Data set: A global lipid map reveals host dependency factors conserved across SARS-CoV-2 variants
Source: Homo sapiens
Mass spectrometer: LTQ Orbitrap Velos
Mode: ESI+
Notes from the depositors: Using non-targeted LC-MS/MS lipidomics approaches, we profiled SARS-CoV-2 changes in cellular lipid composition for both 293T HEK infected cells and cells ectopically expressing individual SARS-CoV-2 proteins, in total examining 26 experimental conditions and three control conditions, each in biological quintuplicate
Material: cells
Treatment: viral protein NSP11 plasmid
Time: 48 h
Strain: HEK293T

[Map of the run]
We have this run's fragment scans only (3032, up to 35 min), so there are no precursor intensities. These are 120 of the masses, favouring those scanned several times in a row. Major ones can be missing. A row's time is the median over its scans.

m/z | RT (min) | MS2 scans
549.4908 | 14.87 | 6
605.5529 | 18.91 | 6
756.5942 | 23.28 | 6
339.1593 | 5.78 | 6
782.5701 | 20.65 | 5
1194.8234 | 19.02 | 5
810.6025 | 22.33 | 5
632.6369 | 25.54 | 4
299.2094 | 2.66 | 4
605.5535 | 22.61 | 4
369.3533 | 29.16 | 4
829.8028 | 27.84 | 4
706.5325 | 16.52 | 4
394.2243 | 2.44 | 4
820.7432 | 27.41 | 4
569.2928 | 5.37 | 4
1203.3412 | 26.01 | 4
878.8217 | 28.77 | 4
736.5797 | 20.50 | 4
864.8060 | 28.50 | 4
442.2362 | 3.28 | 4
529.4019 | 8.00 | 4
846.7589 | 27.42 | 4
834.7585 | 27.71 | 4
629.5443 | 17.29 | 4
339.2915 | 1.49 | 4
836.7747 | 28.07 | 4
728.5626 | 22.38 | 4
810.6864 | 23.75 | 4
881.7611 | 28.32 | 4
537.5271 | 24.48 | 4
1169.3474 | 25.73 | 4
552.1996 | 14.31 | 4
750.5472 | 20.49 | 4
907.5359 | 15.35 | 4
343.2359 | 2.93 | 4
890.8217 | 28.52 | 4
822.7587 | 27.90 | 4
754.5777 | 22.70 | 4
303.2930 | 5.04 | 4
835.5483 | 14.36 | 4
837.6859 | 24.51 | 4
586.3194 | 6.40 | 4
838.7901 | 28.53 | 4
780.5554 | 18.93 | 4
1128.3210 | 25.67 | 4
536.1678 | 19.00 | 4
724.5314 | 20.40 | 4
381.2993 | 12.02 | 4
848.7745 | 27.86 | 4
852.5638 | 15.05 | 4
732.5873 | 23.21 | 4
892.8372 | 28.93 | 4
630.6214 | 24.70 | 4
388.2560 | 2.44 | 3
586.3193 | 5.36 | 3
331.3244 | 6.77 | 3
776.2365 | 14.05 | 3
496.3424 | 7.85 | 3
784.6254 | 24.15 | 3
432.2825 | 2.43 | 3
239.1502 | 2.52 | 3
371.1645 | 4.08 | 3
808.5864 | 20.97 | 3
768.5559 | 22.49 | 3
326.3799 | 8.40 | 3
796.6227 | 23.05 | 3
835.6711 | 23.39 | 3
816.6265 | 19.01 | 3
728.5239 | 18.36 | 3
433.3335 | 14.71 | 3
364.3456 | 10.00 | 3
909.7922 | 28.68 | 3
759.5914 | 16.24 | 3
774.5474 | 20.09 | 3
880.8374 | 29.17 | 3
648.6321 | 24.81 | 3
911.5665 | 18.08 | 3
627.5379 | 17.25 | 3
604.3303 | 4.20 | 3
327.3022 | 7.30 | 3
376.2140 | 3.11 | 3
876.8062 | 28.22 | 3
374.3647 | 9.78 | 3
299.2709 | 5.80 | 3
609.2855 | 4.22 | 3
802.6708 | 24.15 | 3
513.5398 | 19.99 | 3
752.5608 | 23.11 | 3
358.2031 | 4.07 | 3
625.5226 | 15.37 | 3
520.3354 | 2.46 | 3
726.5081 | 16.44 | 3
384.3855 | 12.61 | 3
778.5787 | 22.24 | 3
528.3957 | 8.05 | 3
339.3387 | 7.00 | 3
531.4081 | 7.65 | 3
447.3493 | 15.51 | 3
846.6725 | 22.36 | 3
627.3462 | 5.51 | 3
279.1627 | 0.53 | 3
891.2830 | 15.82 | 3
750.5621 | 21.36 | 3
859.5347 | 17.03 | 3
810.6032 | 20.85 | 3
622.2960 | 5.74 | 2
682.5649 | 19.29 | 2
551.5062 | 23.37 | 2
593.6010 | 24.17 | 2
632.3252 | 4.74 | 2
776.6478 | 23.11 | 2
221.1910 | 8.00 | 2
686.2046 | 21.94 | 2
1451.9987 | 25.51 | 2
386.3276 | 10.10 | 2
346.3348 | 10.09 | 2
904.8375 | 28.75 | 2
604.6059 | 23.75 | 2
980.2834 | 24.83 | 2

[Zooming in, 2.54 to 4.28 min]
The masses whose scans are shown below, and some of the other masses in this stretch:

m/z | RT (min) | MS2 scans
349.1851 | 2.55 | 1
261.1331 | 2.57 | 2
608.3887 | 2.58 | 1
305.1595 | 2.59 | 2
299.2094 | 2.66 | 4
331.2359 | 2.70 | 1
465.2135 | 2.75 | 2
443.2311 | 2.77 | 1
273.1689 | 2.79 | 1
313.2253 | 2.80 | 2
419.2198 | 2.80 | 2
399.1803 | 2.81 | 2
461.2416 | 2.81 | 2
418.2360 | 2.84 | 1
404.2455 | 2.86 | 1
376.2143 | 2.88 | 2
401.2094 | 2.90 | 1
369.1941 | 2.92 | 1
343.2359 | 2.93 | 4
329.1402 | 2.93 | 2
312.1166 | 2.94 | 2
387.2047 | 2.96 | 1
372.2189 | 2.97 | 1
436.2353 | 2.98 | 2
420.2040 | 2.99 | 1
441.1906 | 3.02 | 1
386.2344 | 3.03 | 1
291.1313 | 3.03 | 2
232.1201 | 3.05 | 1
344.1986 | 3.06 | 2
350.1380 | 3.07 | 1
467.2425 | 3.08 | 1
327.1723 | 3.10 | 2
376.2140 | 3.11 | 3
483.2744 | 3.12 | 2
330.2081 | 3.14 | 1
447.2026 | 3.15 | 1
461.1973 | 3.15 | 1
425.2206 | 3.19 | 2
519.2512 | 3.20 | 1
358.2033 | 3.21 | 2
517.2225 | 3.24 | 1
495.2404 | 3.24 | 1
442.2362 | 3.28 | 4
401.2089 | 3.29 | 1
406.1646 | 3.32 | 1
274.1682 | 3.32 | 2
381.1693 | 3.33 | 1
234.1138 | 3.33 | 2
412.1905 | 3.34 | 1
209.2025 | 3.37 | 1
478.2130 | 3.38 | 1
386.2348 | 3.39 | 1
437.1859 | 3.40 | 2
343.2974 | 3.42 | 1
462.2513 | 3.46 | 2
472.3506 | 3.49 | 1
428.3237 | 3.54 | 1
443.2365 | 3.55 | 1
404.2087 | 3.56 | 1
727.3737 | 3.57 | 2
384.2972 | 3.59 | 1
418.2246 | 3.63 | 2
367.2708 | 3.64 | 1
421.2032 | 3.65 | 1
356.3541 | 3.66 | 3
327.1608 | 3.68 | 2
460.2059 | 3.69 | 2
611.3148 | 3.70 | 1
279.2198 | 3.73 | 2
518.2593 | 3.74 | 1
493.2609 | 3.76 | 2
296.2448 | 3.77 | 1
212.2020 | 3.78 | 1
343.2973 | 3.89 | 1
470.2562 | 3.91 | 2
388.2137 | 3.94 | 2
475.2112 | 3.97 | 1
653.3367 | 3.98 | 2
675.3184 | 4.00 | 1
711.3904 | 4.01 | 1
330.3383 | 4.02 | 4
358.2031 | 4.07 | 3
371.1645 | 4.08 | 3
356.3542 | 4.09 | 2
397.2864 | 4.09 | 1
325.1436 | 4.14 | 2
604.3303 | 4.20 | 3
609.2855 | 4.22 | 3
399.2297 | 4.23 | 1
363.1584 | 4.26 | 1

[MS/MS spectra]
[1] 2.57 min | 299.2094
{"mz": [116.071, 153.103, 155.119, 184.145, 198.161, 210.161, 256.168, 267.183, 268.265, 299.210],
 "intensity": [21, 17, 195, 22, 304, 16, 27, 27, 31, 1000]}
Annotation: Tentative formulas, best first: C14H27N4O3+, score 0.74. The first would be C14H26N4O3 as [M+H]+. If C14H27N4O3+: fragment formulas: 267.183 C13H23N4O2+, 256.168 C12H22N3O3+, 210.161 C11H20N3O+, 198.161 C10H20N3O+, 184.145 C9H18N3O+, 155.119 C8H15N2O+, 153.103 C8H13N2O+, 116.071 C5H10NO2+. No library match.

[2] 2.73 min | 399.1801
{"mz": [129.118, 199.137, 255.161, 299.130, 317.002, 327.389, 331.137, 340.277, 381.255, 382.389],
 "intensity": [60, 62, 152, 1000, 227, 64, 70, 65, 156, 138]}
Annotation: Best ion formula, uncertain: C21H28NaO6+. This scan alone may not settle the call.
Fragment ions: 255.161 C14H23O4+ (C7H5NaO2 lost); 299.130 C18H19O4+

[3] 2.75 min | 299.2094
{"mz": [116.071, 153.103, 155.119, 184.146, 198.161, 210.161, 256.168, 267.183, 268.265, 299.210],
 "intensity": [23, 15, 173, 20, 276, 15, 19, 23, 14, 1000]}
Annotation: Tentative formulas, best first: C14H27N4O3+, score 0.74. The first would be C14H26N4O3 as [M+H]+. If C14H27N4O3+: assigned ions: 267.183 C13H23N4O2+, 210.161 C11H20N3O+, 198.161 C10H20N3O+, 184.146 C9H18N3O+, 155.119 C8H15N2O+, 153.103 C8H13N2O+, 116.071 C5H10NO2+. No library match.

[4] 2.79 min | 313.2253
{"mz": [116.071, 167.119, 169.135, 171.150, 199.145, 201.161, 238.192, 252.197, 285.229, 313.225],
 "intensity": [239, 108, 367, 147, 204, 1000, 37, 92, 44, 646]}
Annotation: By mass alone: 171.150 C9H19N2O+, 169.135 C9H17N2O+, 167.119 C9H15N2O+, 116.071 C5H10NO2+. Tentative formulas, best first: C15H29N4O3+, score 0.29. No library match.

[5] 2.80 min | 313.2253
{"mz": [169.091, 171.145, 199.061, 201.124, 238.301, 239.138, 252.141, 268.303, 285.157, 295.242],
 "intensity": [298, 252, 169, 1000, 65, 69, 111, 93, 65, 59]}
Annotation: Tentative formulas, best first: C15H29N4O3+, score 0.27. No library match.

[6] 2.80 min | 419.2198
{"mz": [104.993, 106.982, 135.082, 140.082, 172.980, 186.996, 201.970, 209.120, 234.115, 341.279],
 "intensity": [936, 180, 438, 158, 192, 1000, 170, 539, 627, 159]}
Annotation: Best ion formula, uncertain: C22H31N2O6+. This ion alone may not settle the call.

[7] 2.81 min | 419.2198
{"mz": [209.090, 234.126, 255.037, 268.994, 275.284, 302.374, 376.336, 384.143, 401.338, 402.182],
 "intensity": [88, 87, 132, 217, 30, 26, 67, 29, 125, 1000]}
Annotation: Best ion formula, uncertain: C22H31N2O6+. This ion alone may not settle the call.

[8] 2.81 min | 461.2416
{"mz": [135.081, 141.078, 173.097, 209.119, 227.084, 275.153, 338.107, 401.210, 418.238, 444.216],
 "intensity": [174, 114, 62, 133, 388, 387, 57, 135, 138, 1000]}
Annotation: Precursor loses NH3 to 444.216. By mass alone: 141.078 C5H9N4O+, 135.081 C9H11O+. Formula: undetermined. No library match.

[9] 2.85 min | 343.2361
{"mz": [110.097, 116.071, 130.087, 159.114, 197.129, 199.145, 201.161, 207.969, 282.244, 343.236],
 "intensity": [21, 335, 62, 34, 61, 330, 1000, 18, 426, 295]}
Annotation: By mass alone: 130.087 C6H12NO2+, 116.071 C5H10NO2+. Formula: undetermined. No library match.

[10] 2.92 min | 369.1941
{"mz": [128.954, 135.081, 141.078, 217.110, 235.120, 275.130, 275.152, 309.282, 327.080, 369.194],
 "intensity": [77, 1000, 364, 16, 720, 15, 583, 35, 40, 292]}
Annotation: Best ion formula, uncertain: C20H25N4O3+.
Fragment ions: 135.081 C9H11O+; 141.078 C5H9N4O+; 235.120 C11H15N4O2+ (C9H10O lost); 275.152 C14H19N4O2+ (C6H6O lost); 369.194 precursor

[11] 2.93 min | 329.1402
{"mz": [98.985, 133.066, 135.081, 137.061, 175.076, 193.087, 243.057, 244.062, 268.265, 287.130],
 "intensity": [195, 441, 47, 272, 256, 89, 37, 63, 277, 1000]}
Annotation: Best ion formula, uncertain: C19H21O5+.
Fragment ions: 133.066 C9H9O+ (C10H12O4 lost); 135.081 C9H11O+ (C10H10O4 lost); 137.061 C8H9O2+ (C11H12O3 lost); 175.076 C11H11O2+ (C8H10O3 lost); 193.087 C11H13O3+ (C8H8O2 lost); 287.130 C17H19O4+ (C2H2O lost)

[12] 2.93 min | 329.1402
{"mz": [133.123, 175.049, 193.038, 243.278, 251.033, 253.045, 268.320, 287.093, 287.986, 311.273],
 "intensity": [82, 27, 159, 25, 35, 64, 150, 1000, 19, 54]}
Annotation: Precursor loses C3H6 to 287.093. By mass alone: 133.123 C7H17O2+. Formula: undetermined. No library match.

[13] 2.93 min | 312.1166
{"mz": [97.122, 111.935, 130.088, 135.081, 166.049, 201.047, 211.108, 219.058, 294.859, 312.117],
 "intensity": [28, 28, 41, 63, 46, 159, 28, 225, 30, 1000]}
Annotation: Tentative formulas, best first: C19H19ClNO+, score 0.79; C18H19NO2P+, score 0.21. The first would be C19H18ClNO as [M+H]+. If C19H19ClNO+: assigned product ions: 219.058 C13H12ClO+, 201.047 C13H10Cl+, 135.081 C9H11O+. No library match.

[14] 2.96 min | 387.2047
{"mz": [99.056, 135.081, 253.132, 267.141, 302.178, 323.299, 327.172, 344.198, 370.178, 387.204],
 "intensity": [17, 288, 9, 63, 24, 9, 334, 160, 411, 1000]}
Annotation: Ion C20H27N4O4+, likely [M+H]+ of C20H26N4O4; structure open.
Fragment ions: 99.056 C4H7N2O+; 135.081 C9H11O+; 302.178 C18H24NO3+ (C2H3N3O lost); 327.172 C19H23N2O3+ (CH4N2O lost); 344.198 C19H26N3O3+ (HNCO lost); 370.178 C20H24N3O4+ (NH3 lost); 387.204 precursor

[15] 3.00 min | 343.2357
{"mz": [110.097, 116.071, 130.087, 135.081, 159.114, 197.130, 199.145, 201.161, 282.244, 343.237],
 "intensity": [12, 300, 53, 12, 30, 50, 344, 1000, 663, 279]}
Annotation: By mass alone: 130.087 C6H12NO2+, 116.071 C5H10NO2+. Formula: undetermined. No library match.

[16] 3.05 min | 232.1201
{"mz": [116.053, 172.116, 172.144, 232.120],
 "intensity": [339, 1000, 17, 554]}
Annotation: Best ion formula, uncertain: C11H22NS2+.
Fragment ions: 116.053 C5H10NS+ (C6H12S lost); 172.116 C9H18NS+ (C2H4S lost); 232.120 precursor

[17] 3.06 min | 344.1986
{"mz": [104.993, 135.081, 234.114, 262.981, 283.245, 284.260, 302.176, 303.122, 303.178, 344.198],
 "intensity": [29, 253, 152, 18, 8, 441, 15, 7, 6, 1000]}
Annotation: Best ion formula, uncertain: C19H26N3O3+. This ion alone may not settle the call.

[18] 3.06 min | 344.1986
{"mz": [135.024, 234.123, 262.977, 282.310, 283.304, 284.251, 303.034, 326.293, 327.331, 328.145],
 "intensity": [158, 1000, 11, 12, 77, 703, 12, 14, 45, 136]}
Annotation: Best ion formula, uncertain: C19H26N3O3+. This ion alone may not settle the call.

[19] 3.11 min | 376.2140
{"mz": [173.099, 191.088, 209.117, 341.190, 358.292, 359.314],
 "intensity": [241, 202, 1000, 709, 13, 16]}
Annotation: Best ion formula, uncertain: C21H30NO5+. Much of the strong signal is not assigned to this ion.

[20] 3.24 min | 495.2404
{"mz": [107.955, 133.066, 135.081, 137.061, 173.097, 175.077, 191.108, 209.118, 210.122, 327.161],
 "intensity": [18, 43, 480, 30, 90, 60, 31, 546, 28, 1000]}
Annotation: The ion is C29H35O7+. Likely class: Benzene and substituted derivatives.
Fragment ions: 133.066 C9H9O+; 135.081 C9H11O+; 173.097 C12H13O+; 175.077 C11H11O2+; 209.118 C12H17O3+; 327.161 C20H23O4+ (C9H12O3 lost)

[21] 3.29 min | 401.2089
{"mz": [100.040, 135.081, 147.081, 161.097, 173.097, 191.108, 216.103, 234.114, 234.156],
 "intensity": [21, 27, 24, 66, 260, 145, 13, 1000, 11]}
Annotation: Ion C22H29N2O5+, likely [M+H]+ of C22H28N2O5; structure open.
Fragment ions: 161.097 C11H13O+; 173.097 C12H13O+; 191.108 C12H15O2+; 234.114 C13H16NO3+ (C9H13NO2 lost)
Chance of each structure for C22H28N2O5 [M+H]+: CC(Cc1ccc(OCC2CNC(=O)O2)cc1)NCC(O)COc1ccccc1 (in silico) (0.20); not listed (0.80)

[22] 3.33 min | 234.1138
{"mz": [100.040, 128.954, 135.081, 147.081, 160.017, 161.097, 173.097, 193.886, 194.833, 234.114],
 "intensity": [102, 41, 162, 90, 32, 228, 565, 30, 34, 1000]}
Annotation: The ion is C13H16NO3+.
Fragment ions: 100.040 C4H6NO2+ (C9H10O lost); 135.081 C9H11O+ (C4H5NO2 lost); 147.081 C10H11O+ (C3H5NO2 lost); 161.097 C11H13O+ (C2H3NO2 lost); 173.097 C12H13O+ (CH3NO2 lost); 234.114 precursor

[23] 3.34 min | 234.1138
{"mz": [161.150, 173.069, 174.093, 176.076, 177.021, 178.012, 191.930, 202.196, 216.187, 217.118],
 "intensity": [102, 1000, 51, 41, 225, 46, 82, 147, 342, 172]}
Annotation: The ion is C13H16NO3+. This scan alone may not settle the call. Much of the strong signal is not assigned to this ion.

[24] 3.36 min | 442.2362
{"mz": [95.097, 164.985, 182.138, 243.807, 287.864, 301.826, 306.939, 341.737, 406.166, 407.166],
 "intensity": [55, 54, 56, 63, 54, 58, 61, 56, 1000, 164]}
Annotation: Best ion formula, uncertain: C24H32N3O5+. This ion alone may not settle the call.

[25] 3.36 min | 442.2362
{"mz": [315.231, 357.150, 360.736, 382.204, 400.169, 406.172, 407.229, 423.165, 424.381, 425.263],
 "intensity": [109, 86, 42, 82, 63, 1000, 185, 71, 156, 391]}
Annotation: Best ion formula, uncertain: C24H32N3O5+. This ion alone may not settle the call. Much of the strong signal is not assigned to this ion.

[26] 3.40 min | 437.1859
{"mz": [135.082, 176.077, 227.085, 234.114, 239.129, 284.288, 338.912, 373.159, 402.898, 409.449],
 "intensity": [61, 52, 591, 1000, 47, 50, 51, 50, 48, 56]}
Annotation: By mass alone: 135.082 C9H11O+. Tentative formulas, best first: C22H30ClN2O5+, score 0.25. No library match.

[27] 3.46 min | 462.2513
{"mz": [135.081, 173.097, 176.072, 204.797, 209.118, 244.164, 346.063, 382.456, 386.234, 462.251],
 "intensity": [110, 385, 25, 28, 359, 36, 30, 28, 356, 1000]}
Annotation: Tentative formulas, best first: C25H36NO7+, score 0.80. If C25H36NO7+: assigned product ions: 386.234 C23H32NO4+, 209.118 C12H17O3+, 176.072 C10H10NO2+, 173.097 C12H13O+, 135.081 C9H11O+. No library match.

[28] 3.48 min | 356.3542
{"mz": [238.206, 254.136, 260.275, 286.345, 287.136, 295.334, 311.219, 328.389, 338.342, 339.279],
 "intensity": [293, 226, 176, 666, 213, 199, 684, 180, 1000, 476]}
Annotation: The ion is C22H46NO2+. Much of the strong signal is not assigned to this ion.

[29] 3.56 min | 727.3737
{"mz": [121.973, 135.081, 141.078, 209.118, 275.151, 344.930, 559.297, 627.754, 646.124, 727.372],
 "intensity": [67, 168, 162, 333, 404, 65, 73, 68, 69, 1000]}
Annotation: By mass alone: 141.078 C5H9N4O+, 135.081 C9H11O+. Formula: undetermined. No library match.

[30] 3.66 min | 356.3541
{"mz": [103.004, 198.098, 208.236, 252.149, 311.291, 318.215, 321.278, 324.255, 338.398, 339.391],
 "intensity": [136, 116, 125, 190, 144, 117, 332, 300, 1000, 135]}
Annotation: Best ion formula, uncertain: C22H46NO2+. Much of the strong signal is not assigned to this ion.

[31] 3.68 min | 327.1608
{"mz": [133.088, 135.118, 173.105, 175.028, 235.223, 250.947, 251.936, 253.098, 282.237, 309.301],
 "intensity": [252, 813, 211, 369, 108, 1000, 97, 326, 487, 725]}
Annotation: Best ion formula, uncertain: C20H23O4+. This scan alone may not settle the call. Much of the strong signal is not assigned to this ion.

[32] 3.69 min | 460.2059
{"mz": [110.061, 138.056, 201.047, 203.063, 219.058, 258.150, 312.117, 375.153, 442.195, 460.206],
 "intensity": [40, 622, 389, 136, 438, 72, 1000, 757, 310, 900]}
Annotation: Precursor loses H2O to 442.195. By mass alone: 138.056 C7H8NO2+. Tentative formulas, best first: C28H31NO3P+, score 0.28; C29H31ClNO2+, score 0.26. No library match.

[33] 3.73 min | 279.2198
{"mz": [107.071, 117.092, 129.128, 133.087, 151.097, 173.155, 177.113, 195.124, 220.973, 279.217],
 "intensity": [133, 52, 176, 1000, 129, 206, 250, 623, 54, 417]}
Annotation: By mass alone: 173.155 C10H21O2+, 129.128 C8H17O+. Formula: undetermined. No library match.

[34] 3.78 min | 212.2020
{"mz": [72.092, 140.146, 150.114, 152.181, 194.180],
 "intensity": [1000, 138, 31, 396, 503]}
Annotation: Best ion formula, uncertain: C13H26NO+. This scan alone may not settle the call. Much of the strong signal is not assigned to this ion.

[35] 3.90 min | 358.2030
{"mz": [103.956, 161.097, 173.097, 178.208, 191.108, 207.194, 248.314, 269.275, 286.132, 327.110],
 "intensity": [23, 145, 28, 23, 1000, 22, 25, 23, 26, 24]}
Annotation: Likely Bisphenol A diglycidyl ether, CC(C)(c1ccc(OCC2CO2)cc1)c1ccc(OCC2CO2)cc1 (C21H24O4, [M+NH4]+).
Fragment ions: 161.097 C11H13O+ (C10H15NO3 lost); 191.108 C12H15O2+ (C9H13NO2 lost)
Chance of each structure for C21H24O4 [M+NH4]+: Bisphenol A diglycidyl ether, CC(C)(c1ccc(OCC2CO2)cc1)c1ccc(OCC2CO2)cc1 (0.89); not listed (0.11)

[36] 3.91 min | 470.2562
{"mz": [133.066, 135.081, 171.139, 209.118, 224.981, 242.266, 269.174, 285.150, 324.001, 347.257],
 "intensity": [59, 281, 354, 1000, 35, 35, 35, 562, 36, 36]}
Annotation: Likely CC(C)(c1ccc(OCC(O)CO)cc1)c1ccc(OCC(O)COc2ccccc2)cc1 (C27H32O6, [M+NH4]+).
Fragment ions: 133.066 C9H9O+; 135.081 C9H11O+; 171.139 C10H19O2+; 209.118 C12H17O3+; 285.150 C18H21O3+ (C9H15NO3 lost)
Chance of each structure for C27H32O6 [M+NH4]+: CC(C)(c1ccc(OCC(O)CO)cc1)c1ccc(OCC(O)COc2ccccc2)cc1 (0.79); not listed (0.21)

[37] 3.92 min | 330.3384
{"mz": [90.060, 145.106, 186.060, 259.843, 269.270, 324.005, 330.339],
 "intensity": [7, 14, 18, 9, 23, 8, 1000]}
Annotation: The ion is C20H44NO2+. This scan alone may not settle the call.

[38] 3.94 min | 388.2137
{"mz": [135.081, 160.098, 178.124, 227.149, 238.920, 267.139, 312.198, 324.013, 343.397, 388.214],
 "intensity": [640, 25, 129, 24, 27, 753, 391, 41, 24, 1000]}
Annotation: Best ion formula, uncertain: C22H30NO5+.
Fragment ions: 135.081 C9H11O+; 178.124 C11H16NO+; 267.139 C18H19O2+ (C4H11NO3 lost); 312.198 C20H26NO2+ (C2H4O3 lost); 388.214 precursor

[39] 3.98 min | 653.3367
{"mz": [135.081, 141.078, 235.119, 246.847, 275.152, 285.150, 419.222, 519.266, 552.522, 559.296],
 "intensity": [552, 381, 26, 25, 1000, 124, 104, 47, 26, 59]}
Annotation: By mass alone: 141.078 C5H9N4O+, 135.081 C9H11O+. Tentative formulas, best first: C38H45N4O6+, score 0.09. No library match.

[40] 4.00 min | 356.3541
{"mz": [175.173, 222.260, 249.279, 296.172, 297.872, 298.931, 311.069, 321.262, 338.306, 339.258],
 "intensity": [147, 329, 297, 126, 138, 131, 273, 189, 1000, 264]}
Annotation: Best ion formula, uncertain: C22H46NO2+. Much of the strong signal is not assigned to this ion.

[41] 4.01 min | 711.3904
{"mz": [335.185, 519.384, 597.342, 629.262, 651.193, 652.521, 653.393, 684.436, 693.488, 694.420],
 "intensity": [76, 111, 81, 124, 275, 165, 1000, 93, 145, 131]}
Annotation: Best ion formula, uncertain: C42H56NaO8+. Much of the strong signal is not assigned to this ion.

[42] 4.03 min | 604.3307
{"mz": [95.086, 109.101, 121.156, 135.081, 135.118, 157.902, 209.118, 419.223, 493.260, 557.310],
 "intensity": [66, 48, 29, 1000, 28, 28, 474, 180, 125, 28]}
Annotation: Likely CC(C)(c1ccc(O)cc1)c1ccc(OCC(O)COc2ccc(C(C)(C)c3ccc(OCC(O)CO)cc3)cc2)cc1 (C36H42O7, [M+NH4]+). Likely class: Benzene and substituted derivatives.
Fragment ions: 95.086 C7H11+; 109.101 C8H13+; 135.081 C9H11O+; 209.118 C12H17O3+; 419.223 C27H31O4+ (C9H15NO3 lost); 493.260 C30H37O6+ (C6H9NO lost)
Chance of each structure for C36H42O7 [M+NH4]+: CC(C)(c1ccc(O)cc1)c1ccc(OCC(O)COc2ccc(C(C)(C)c3ccc(OCC(O)CO)cc3)cc2)cc1 (0.74); CC(C)(c1ccc(OCC(O)CO)cc1)c1ccc(Oc2ccc(C(C)(C)c3ccc(OCC(O)CO)cc3)cc2)cc1 (0.04); not listed (0.22)

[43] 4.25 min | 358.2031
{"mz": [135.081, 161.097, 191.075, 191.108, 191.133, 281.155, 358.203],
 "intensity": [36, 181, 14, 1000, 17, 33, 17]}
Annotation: The ion is C21H28NO4+. Likely class: Benzene and substituted derivatives.
Fragment ions: 161.097 C11H13O+ (C10H15NO3 lost); 191.108 C12H15O2+ (C9H13NO2 lost); 358.203 precursor

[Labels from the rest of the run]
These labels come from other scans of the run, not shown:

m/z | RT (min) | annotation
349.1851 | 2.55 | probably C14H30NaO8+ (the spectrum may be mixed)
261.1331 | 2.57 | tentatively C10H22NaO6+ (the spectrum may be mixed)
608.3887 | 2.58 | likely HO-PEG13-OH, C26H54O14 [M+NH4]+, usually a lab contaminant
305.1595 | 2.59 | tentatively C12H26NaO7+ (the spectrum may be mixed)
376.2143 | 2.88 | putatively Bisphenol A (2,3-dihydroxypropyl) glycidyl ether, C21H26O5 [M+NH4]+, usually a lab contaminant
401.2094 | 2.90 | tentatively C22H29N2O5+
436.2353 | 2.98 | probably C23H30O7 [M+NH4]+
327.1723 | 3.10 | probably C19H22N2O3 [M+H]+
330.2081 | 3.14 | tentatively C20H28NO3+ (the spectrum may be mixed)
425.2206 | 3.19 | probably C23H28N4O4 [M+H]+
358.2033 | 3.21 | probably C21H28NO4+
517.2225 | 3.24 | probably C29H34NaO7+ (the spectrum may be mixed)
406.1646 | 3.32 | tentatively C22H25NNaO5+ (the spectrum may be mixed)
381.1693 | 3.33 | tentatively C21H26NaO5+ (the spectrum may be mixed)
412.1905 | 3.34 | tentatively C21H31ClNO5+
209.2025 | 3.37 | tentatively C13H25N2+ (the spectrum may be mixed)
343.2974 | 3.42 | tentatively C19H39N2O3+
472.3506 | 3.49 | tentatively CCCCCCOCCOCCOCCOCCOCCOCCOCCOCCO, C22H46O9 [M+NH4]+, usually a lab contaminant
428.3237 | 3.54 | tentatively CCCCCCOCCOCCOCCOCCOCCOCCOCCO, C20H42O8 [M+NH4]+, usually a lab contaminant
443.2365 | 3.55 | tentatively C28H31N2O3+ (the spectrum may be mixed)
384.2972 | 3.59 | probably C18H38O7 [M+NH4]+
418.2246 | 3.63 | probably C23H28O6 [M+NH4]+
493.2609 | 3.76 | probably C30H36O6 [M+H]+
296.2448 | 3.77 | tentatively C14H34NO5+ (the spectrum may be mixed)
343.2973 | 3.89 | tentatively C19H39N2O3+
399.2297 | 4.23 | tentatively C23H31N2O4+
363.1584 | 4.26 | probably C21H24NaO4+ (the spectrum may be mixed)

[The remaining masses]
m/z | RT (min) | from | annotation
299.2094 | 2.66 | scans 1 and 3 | unlabelled
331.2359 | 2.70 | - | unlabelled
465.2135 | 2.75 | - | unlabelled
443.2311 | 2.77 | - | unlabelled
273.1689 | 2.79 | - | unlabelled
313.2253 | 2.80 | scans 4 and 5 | unlabelled
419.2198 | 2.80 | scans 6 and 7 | tentatively C22H31N2O6+
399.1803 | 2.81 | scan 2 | tentatively C21H28NaO6+
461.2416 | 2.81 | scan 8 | unlabelled
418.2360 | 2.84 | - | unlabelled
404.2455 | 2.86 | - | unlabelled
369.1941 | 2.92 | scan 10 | tentatively C20H25N4O3+
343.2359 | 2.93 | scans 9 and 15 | unlabelled
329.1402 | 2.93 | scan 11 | tentatively C19H21O5+
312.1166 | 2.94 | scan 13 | unlabelled
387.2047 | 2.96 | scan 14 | probably C20H26N4O4 [M+H]+
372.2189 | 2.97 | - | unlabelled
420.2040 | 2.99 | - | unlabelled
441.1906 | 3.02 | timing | probably [M+Na]+ of the molecule that gives 436.2353 (C23H30O7)
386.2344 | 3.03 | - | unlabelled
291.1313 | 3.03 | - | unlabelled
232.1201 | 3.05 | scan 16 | tentatively C11H22NS2+
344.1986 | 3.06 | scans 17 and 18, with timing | probably [M+NH4]+ of the molecule that gives 327.1723 (C19H22N2O3)
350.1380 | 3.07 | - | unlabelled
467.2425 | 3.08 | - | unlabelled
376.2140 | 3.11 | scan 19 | tentatively C21H30NO5+ (the spectrum may be mixed)
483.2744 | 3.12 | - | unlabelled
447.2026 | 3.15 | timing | probably [M+Na]+ of the molecule that gives 425.2206 (C23H28N4O4)
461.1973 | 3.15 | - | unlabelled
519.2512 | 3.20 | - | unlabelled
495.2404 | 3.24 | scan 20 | C29H35O7+
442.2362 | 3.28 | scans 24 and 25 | tentatively C24H32N3O5+
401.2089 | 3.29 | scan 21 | probably C22H28N2O5 [M+H]+
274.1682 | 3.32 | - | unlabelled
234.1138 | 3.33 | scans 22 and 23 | C13H16NO3+
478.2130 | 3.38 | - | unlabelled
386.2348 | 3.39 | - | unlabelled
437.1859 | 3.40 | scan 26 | unlabelled
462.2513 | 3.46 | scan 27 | unlabelled
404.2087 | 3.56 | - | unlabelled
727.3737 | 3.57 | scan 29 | unlabelled
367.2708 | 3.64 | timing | probably [M+H]+ of the molecule that gives 384.2972 (C18H38O7)
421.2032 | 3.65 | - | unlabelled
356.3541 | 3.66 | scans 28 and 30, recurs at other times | probably C22H46NO2+ (the spectrum may be mixed) (perhaps background, or a peak's tail)
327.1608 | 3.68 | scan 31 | tentatively C20H23O4+ (the spectrum may be mixed)
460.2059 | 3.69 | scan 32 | unlabelled
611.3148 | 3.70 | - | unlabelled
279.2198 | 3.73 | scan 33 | unlabelled
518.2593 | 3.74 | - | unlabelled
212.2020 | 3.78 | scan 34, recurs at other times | tentatively C13H26NO+ (the spectrum may be mixed) (perhaps background, or a peak's tail)
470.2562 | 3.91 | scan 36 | likely CC(C)(c1ccc(OCC(O)CO)cc1)c1ccc(OCC(O)COc2ccccc2)cc1, C27H32O6 [M+NH4]+
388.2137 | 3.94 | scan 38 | tentatively C22H30NO5+
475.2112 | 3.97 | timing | probably [M+Na]+ of the molecule that gives 470.2562 (C27H32O6)
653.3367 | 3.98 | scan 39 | unlabelled
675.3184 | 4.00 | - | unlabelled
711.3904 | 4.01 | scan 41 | tentatively C42H56NaO8+ (the spectrum may be mixed)
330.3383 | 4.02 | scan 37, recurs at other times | probably C20H44NO2+ (perhaps background, or a peak's tail)
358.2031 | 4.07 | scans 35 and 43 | likely Bisphenol A diglycidyl ether, C21H24O4 [M+NH4]+, usually a lab contaminant
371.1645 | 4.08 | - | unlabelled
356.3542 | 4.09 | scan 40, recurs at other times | tentatively C22H46NO2+ (the spectrum may be mixed) (perhaps background, or a peak's tail)
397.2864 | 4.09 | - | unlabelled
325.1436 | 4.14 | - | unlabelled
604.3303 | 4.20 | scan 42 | likely CC(C)(c1ccc(O)cc1)c1ccc(OCC(O)COc2ccc(C(C)(C)c3ccc(OCC(O)CO)cc3)cc2)cc1, C36H42O7 [M+NH4]+, usually a lab contaminant
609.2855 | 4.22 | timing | probably [M+Na]+ of the molecule that gives 604.3303 (C36H42O7), usually a lab contaminant

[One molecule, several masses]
- At 2.98 min, 2 masses probably come from one molecule, C23H30O7: 436.2353 [M+NH4]+ and 441.1906 [M+Na]+.
- At 3.10 min, 2 masses probably come from one molecule, C19H22N2O3: 327.1723 [M+H]+ and 344.1986 [M+NH4]+.
- At 3.19 min, 2 masses probably come from one molecule, C23H28N4O4: 425.2206 [M+H]+ and 447.2026 [M+Na]+.
- At 3.59 min, 2 masses probably come from one molecule, C18H38O7: 384.2972 [M+NH4]+ and 367.2708 [M+H]+.
- At 3.91 min, 2 masses probably come from one molecule, likely CC(C)(c1ccc(OCC(O)CO)cc1)c1ccc(OCC(O)COc2ccccc2)cc1 (C27H32O6): 470.2562 [M+NH4]+ and 475.2112 [M+Na]+.
- At 4.20 min, 2 masses probably come from one molecule, likely CC(C)(c1ccc(O)cc1)c1ccc(OCC(O)COc2ccc(C(C)(C)c3ccc(OCC(O)CO)cc3)cc2)cc1 (C36H42O7), usually a lab contaminant: 604.3303 [M+NH4]+ and 609.2855 [M+Na]+.